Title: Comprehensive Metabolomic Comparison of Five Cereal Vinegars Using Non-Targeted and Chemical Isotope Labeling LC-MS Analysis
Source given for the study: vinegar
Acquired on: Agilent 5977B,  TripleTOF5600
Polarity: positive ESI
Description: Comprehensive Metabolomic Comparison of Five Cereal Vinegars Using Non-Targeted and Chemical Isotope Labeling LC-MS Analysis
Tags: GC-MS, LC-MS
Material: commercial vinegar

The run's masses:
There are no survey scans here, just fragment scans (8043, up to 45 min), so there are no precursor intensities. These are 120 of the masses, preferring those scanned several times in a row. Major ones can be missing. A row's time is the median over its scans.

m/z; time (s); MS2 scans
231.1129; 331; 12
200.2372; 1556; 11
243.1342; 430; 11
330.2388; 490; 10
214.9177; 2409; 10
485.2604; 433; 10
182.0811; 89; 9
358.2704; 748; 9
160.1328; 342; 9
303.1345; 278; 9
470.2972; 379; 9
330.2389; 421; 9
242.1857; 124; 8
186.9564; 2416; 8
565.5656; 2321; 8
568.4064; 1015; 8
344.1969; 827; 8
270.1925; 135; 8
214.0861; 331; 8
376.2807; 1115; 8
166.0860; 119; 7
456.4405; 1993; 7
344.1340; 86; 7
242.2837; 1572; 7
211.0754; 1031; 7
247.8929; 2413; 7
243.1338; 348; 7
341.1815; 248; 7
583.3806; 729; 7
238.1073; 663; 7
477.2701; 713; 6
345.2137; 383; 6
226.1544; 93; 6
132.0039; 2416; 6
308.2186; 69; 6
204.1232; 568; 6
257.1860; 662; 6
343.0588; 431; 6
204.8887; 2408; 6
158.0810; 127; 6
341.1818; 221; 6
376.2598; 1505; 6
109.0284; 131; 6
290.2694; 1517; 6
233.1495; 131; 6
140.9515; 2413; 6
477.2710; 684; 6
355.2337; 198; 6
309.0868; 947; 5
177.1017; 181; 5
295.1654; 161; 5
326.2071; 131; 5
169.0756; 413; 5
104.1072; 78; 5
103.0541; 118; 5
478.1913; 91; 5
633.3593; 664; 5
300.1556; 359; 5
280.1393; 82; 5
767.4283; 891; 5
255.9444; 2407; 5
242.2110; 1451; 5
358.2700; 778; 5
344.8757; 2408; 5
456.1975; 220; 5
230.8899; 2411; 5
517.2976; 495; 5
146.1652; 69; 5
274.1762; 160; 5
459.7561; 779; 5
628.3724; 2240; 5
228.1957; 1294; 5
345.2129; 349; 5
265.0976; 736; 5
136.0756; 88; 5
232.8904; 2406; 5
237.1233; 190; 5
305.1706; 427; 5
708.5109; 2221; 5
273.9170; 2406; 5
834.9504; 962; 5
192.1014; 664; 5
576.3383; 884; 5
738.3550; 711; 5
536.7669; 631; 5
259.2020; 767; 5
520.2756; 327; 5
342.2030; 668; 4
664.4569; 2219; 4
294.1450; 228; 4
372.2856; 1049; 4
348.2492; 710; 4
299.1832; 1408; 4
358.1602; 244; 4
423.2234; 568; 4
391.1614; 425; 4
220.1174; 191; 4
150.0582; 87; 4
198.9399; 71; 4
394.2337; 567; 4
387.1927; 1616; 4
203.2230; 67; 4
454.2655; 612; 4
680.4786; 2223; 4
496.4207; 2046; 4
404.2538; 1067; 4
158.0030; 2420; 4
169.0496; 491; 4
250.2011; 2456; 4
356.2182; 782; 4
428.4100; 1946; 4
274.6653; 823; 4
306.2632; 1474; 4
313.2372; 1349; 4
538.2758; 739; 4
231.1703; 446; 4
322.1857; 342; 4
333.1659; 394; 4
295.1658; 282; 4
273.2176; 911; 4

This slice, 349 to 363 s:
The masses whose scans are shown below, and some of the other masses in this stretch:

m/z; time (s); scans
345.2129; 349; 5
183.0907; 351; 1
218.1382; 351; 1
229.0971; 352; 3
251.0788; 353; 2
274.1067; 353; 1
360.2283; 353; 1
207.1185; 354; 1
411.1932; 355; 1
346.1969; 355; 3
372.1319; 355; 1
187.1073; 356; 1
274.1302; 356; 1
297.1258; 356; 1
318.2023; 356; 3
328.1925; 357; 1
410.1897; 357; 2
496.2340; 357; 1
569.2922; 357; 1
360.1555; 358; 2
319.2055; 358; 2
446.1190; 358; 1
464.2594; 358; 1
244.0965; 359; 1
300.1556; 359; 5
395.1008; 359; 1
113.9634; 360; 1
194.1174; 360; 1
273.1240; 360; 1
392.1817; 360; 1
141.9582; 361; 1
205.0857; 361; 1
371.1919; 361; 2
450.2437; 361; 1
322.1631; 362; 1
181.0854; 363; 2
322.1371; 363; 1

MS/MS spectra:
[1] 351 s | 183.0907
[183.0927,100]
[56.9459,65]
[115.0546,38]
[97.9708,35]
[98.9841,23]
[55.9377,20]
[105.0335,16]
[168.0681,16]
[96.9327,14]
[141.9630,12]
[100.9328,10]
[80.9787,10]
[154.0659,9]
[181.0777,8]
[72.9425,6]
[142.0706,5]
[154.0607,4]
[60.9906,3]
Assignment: Ion formula probably C12H11N2+. This scan alone may not settle the call. Some main peaks are unassigned, so the spectrum may be mixed.

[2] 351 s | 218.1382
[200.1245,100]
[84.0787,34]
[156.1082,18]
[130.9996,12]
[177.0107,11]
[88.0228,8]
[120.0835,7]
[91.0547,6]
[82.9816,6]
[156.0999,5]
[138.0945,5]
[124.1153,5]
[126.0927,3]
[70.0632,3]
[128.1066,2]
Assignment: Ion formula probably C10H20NO4+. This spectrum alone may not be enough to confirm it.

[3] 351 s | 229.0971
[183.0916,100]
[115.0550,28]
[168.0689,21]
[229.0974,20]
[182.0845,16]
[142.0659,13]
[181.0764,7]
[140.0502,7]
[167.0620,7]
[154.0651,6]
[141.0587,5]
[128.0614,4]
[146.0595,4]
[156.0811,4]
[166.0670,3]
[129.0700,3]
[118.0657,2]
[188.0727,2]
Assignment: Tentatively CC1=NC(C(=O)O)Cc2c1[nH]c1ccccc21 (C13H12N2O2, [M+H]+). Confidence 0.70.
Candidates for C13H12N2O2 [M+H]+, with the chance of each:
  0.70 CC1=NC(C(=O)O)Cc2c1[nH]c1ccccc21
  0.30 something else
Assigned peaks:
  115.0550 C9H7+
  140.0502 C10H6N+ loss of C3H7NO2
  142.0659 C10H8N+ loss of C3H5NO2
  154.0651 C11H8N+ loss of C2H5NO2
  168.0689 C11H8N2+•
  181.0764 C12H9N2+ loss of CH4O2
  182.0845 C12H10N2+•
  183.0916 C12H11N2+ loss of CH2O2
  229.0974 C13H13N2O2+ precursor

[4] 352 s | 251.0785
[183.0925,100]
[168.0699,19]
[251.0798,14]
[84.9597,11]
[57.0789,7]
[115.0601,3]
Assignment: Appears at about the same time as scan 3, and the two masses fit one molecule, C13H12N2O2, as [M+H]+ there and [M+Na]+ here. Tentatively CC1=NC(C(=O)O)Cc2c1[nH]c1ccccc21 (C13H12N2O2, [M+Na]+). Another ion of the same compound would help confirm this. Confidence 0.67.
Assigned peaks:
  183.0925 C12H11N2+ loss of CHNaO2
  251.0798 C13H12N2NaO2+ precursor

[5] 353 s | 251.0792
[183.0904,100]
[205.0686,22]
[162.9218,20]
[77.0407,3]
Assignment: Comes out with scan 3, and the two masses fit one molecule, C13H12N2O2, as [M+H]+ there and [M+Na]+ here. The ion is then C13H12N2NaO2+.

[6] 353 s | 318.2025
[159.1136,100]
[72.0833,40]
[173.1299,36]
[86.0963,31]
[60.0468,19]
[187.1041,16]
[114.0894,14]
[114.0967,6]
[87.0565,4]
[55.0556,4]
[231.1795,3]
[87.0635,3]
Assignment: Likely formula C14H27N3O5 ([M+H]+, ion C14H28N3O5+). Confidence 0.92. Class: Carboxylic acids and derivatives. This scan alone may not settle the call.
Candidates for C14H27N3O5 [M+H]+, with the chance of each:
  0.11 Ser-Val-Leu, CC(C)CC(NC(=O)C(NC(=O)C(N)CO)C(C)C)C(=O)O
  0.05 Ser-Leu-Val, CC(C)CC(NC(=O)C(N)CO)C(=O)NC(C(=O)O)C(C)C
  0.04 Ser-Val-Ile, CCC(C)C(NC(=O)C(NC(=O)C(N)CO)C(C)C)C(=O)O
  0.80 something else
Assigned peaks:
  86.0963 C5H12N+
  159.1136 C7H15N2O2+

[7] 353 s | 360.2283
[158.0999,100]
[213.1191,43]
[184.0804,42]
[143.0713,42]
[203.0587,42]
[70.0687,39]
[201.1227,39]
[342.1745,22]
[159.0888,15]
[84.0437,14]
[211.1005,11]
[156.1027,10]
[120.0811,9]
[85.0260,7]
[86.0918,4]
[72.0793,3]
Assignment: Low-mass fragments fit 156.1027 C8H14NO2+, 143.0713 C7H11O3+, 120.0811 C8H10N+, 84.0437 C4H6NO+. No formula scored well. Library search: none.

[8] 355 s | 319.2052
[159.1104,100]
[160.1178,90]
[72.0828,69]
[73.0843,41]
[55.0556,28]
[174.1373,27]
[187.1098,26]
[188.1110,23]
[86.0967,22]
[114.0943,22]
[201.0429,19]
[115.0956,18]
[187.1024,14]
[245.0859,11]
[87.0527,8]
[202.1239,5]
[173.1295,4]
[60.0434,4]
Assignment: Ion formula probably C14H28N3O5+. The selected precursor is its M+1 isotope peak.

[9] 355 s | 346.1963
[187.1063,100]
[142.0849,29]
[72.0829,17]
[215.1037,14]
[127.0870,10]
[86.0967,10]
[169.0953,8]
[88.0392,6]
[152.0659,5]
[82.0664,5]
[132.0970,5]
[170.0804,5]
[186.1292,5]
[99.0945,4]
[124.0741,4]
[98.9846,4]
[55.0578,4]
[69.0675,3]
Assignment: Ion formula probably C15H28N3O6+. This spectrum alone may not be enough to confirm it.

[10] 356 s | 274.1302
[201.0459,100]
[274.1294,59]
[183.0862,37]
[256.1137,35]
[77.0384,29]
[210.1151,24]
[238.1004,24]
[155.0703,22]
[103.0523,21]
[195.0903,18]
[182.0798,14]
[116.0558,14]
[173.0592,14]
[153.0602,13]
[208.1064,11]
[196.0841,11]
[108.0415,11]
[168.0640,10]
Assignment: Precursor loses CH2O2 + H2O to 210.1151, C6H6 to 196.0841. Low-mass fragments fit 77.0384 C6H5+. No formula scored well. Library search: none.

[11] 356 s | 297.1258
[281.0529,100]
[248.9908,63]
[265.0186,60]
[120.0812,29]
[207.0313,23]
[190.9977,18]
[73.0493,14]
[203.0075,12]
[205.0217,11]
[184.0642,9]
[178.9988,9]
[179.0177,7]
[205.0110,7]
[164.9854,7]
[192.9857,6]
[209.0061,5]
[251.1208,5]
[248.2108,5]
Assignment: Reads as siloxane background ion. Confidence 0.95.

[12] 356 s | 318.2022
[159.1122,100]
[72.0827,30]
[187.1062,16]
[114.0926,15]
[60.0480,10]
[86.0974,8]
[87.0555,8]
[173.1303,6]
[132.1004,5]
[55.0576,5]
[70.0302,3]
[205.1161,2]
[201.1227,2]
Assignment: Likely formula C14H27N3O5 ([M+H]+, ion C14H28N3O5+). Confidence 0.92. Class: Carboxylic acids and derivatives. This scan alone may not settle the call.
Candidates for C14H27N3O5 [M+H]+, with the chance of each:
  0.11 Ser-Val-Leu, CC(C)CC(NC(=O)C(NC(=O)C(N)CO)C(C)C)C(=O)O
  0.05 Ser-Leu-Val, CC(C)CC(NC(=O)C(N)CO)C(=O)NC(C(=O)O)C(C)C
  0.04 Ser-Val-Ile, CCC(C)C(NC(=O)C(NC(=O)C(N)CO)C(C)C)C(=O)O
  0.80 something else
Assigned peaks:
  86.0974 C5H12N+
  87.0555 C3H7N2O+
  159.1122 C7H15N2O2+

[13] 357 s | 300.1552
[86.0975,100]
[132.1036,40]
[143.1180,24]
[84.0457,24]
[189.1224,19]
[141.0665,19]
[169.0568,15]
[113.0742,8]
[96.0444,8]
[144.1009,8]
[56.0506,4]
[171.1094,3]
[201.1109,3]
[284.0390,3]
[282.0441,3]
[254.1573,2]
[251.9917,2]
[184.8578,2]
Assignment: Ion formula probably C13H22N3O5+. This spectrum alone may not be enough to confirm it. Confidence 0.69.
Assigned peaks:
  86.0975 C5H12N+
  96.0444 C5H6NO+
  141.0665 C6H9N2O2+
  143.1180 C7H15N2O+

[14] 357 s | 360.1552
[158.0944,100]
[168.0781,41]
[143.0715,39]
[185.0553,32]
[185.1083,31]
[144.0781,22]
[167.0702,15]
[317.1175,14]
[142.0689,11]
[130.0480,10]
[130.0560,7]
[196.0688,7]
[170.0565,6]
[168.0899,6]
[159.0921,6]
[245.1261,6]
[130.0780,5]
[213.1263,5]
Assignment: Likely formula C18H21N3O5 ([M+H]+, ion C18H22N3O5+). This scan alone may not settle the call. Confidence 0.92.
Assigned peaks:
  143.0715 C7H11O3+
  159.0921 C10H11N2+
  167.0702 C9H11O3+
  168.0781 C9H12O3+•
  170.0565 C6H8N3O3+
  185.0553 C7H9N2O4+
  185.1083 C12H13N2+

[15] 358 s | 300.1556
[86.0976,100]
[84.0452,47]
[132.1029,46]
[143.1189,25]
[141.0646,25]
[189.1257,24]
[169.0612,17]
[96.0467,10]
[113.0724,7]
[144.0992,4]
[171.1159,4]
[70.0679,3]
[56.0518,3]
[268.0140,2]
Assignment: Low-mass fragments fit 169.0612 C7H9N2O3+, 143.1189 C7H15N2O+, 132.1029 C6H14NO2+, 84.0452 C4H6NO+. Commonly read as 84.0452 (glutamate or glutamine fragment), though other structures fit. No formula scored well. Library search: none.

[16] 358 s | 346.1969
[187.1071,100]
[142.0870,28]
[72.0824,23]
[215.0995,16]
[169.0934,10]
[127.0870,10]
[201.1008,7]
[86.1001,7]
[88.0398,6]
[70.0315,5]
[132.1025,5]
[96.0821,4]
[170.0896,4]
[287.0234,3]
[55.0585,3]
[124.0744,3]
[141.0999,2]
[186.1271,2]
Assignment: Ion formula probably C15H28N3O6+. This spectrum alone may not be enough to confirm it. Confidence 0.73.
Assigned peaks:
  88.0398 C3H6NO2+
  127.0870 C6H11N2O+
  132.1025 C6H14NO2+
  142.0870 C7H12NO2+
  187.1071 C8H15N2O3+

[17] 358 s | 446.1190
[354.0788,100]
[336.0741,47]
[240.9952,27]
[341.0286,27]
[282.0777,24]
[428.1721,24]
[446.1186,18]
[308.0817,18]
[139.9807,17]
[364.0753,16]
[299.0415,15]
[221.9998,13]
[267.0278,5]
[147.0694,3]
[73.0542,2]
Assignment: Formula candidates: C21H24N3O4S2+ 0.28. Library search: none.

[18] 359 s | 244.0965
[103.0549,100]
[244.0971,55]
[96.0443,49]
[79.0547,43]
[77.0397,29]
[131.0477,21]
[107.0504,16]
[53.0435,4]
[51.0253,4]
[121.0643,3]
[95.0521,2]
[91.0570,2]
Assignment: Composition C14H14NO3+; not identified further. Confidence 0.94.
Assigned peaks:
  77.0397 C6H5+
  79.0547 C6H7+
  96.0443 C5H6NO+
  103.0549 C8H7+
  244.0971 C14H14NO3+ precursor

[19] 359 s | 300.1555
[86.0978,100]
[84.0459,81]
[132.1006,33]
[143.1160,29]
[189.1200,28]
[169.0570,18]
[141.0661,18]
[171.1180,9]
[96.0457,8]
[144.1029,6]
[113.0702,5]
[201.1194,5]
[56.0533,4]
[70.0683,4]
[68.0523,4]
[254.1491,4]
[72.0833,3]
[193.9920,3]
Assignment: Ion formula probably C13H22N3O5+. This spectrum alone may not be enough to confirm it.

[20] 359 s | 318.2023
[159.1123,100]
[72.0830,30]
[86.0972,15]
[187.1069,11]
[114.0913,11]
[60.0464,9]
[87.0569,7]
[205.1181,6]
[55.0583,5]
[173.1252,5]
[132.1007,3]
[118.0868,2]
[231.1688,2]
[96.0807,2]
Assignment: Likely formula C14H27N3O5 ([M+H]+, ion C14H28N3O5+). Confidence 0.99. Class: Carboxylic acids and derivatives.
Candidates for C14H27N3O5 [M+H]+, with the chance of each:
  0.13 Ser-Val-Leu, CC(C)CC(NC(=O)C(NC(=O)C(N)CO)C(C)C)C(=O)O
  0.12 Ser-Val-Ile, CCC(C)C(NC(=O)C(NC(=O)C(N)CO)C(C)C)C(=O)O
  0.75 something else
Assigned peaks:
  86.0972 C5H12N+
  114.0913 C6H12NO+
  159.1123 C7H15N2O2+
  205.1181 C8H17N2O4+

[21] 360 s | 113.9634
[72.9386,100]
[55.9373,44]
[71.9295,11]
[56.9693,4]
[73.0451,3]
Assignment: Reads as inorganic or metal-containing ion. Confidence 0.80.

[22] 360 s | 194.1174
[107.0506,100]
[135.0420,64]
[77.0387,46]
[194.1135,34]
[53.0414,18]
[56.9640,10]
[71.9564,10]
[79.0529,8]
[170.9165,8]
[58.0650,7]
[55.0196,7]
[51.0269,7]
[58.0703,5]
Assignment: Composition C11H16NO2+; not identified further. This scan alone may not settle the call.

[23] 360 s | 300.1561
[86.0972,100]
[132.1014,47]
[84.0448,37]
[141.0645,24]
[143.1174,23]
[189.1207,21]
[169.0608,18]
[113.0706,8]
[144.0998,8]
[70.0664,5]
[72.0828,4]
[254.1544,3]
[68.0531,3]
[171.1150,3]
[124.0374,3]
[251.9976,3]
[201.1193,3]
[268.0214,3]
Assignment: Likely formula C13H21N3O5 ([M+H]+, ion C13H22N3O5+). Confidence 0.87. Class: Carboxylic acids and derivatives.
Candidates for C13H21N3O5 [M+H]+, with the chance of each:
  0.15 CC(C)CC(NC(=O)CNC(=O)C1CCC(=O)N1)C(=O)O (in silico)
  0.85 something else
Assigned peaks:
  84.0448 C4H6NO+
  86.0972 C5H12N+
  113.0706 C5H9N2O+
  132.1014 C6H14NO2+
  143.1174 C7H15N2O+
  169.0608 C7H9N2O3+

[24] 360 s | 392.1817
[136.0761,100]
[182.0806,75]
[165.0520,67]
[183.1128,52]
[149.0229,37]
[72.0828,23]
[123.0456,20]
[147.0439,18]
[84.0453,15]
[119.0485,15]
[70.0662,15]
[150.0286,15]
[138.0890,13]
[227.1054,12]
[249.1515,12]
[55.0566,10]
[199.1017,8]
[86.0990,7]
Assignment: Composition C19H26N3O6+; not identified further. Confidence 0.91.
Assigned peaks:
  70.0662 C4H8N+
  84.0453 C4H6NO+
  119.0485 C8H7O+
  136.0761 C8H10NO+
  147.0439 C9H7O2+
  149.0229 C8H5O3+
  182.0806 C9H12NO3+
  183.1128 C9H15N2O2+
  227.1054 C13H13N3O+•
  249.1515 C18H19N+•

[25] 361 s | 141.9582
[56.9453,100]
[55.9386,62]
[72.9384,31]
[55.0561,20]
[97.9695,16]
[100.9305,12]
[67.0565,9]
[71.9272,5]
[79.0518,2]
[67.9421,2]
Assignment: Reads as inorganic or metal-containing ion. Confidence 0.80.

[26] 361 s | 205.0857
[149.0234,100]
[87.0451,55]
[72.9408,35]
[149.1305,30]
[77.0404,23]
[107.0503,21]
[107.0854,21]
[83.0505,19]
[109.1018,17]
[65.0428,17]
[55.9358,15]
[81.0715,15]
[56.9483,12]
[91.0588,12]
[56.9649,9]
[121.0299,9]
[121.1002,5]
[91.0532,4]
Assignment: Likely formula C12H12O3 ([M+H]+, ion C12H13O3+). Confidence 0.72.
Assigned peaks:
  87.0451 C4H7O2+
  107.0503 C7H7O+ loss of C5H6O2
  107.0854 C8H11+ loss of C4H2O3
  149.0234 C8H5O3+ loss of C4H8

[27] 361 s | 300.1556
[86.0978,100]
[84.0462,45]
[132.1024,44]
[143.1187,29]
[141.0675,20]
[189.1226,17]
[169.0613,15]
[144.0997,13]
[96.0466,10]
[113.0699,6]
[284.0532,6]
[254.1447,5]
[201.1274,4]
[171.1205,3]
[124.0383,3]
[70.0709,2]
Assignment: Ion formula probably C13H22N3O5+. This spectrum alone may not be enough to confirm it.

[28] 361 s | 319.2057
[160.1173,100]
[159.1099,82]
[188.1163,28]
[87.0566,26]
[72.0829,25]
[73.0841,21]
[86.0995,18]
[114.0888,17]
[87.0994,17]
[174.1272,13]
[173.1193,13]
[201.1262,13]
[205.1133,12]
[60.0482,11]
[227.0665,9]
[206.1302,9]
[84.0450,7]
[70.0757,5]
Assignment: Low-mass fragments fit 84.0450 C4H6NO+. No formula scored well. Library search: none.

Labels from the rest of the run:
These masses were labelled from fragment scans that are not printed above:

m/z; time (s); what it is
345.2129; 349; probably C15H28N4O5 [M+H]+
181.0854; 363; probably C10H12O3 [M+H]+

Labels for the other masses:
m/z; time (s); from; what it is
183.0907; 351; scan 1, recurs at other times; tentatively C12H11N2+ (the spectrum may be mixed) (perhaps background, or a peak's tail)
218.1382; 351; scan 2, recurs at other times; tentatively C10H20NO4+ (perhaps background, or a peak's tail)
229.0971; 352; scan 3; tentatively CC1=NC(C(=O)O)Cc2c1[nH]c1ccccc21, C13H12N2O2 [M+H]+
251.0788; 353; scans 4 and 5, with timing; probably [M+Na]+ of the molecule that gives 229.0971 (tentatively CC1=NC(C(=O)O)Cc2c1[nH]c1ccccc21)
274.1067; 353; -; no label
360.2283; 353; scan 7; no label
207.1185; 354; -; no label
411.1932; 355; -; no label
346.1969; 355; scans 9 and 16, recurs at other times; tentatively C15H28N3O6+ (perhaps background, or a peak's tail)
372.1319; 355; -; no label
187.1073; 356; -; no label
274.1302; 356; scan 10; no label
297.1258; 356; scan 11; probably a siloxane background ion
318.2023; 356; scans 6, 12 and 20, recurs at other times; probably C14H27N3O5 [M+H]+ (perhaps background, or a peak's tail)
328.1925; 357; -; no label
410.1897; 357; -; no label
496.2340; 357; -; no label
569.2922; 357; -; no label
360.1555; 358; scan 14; probably C18H21N3O5 [M+H]+
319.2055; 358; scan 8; perhaps an isotope peak of C14H28N3O5+
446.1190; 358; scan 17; no label
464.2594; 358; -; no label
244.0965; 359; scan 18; C14H14NO3+
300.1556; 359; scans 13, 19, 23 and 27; probably C13H21N3O5 [M+H]+
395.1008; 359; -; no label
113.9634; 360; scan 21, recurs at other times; probably an inorganic or metal-containing ion (perhaps background, or a peak's tail)
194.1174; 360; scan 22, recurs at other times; probably C11H16NO2+ (perhaps background, or a peak's tail)
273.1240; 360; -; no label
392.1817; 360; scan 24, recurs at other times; C19H26N3O6+ (perhaps background, or a peak's tail)
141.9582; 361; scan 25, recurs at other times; probably an inorganic or metal-containing ion (perhaps background, or a peak's tail)
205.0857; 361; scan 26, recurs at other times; probably C12H12O3 [M+H]+ (perhaps background, or a peak's tail)
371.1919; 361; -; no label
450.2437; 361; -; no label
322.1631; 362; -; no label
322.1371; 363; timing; probably [M+Na]+ of the molecule that gives 300.1556 (C13H21N3O5)

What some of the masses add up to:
- At 352 s, 2 masses probably come from one molecule, tentatively CC1=NC(C(=O)O)Cc2c1[nH]c1ccccc21 (C13H12N2O2): 229.0971 [M+H]+ and 251.0788 [M+Na]+.
- At 359 s, 2 masses probably come from one molecule, C13H21N3O5: 300.1556 [M+H]+ and 322.1371 [M+Na]+.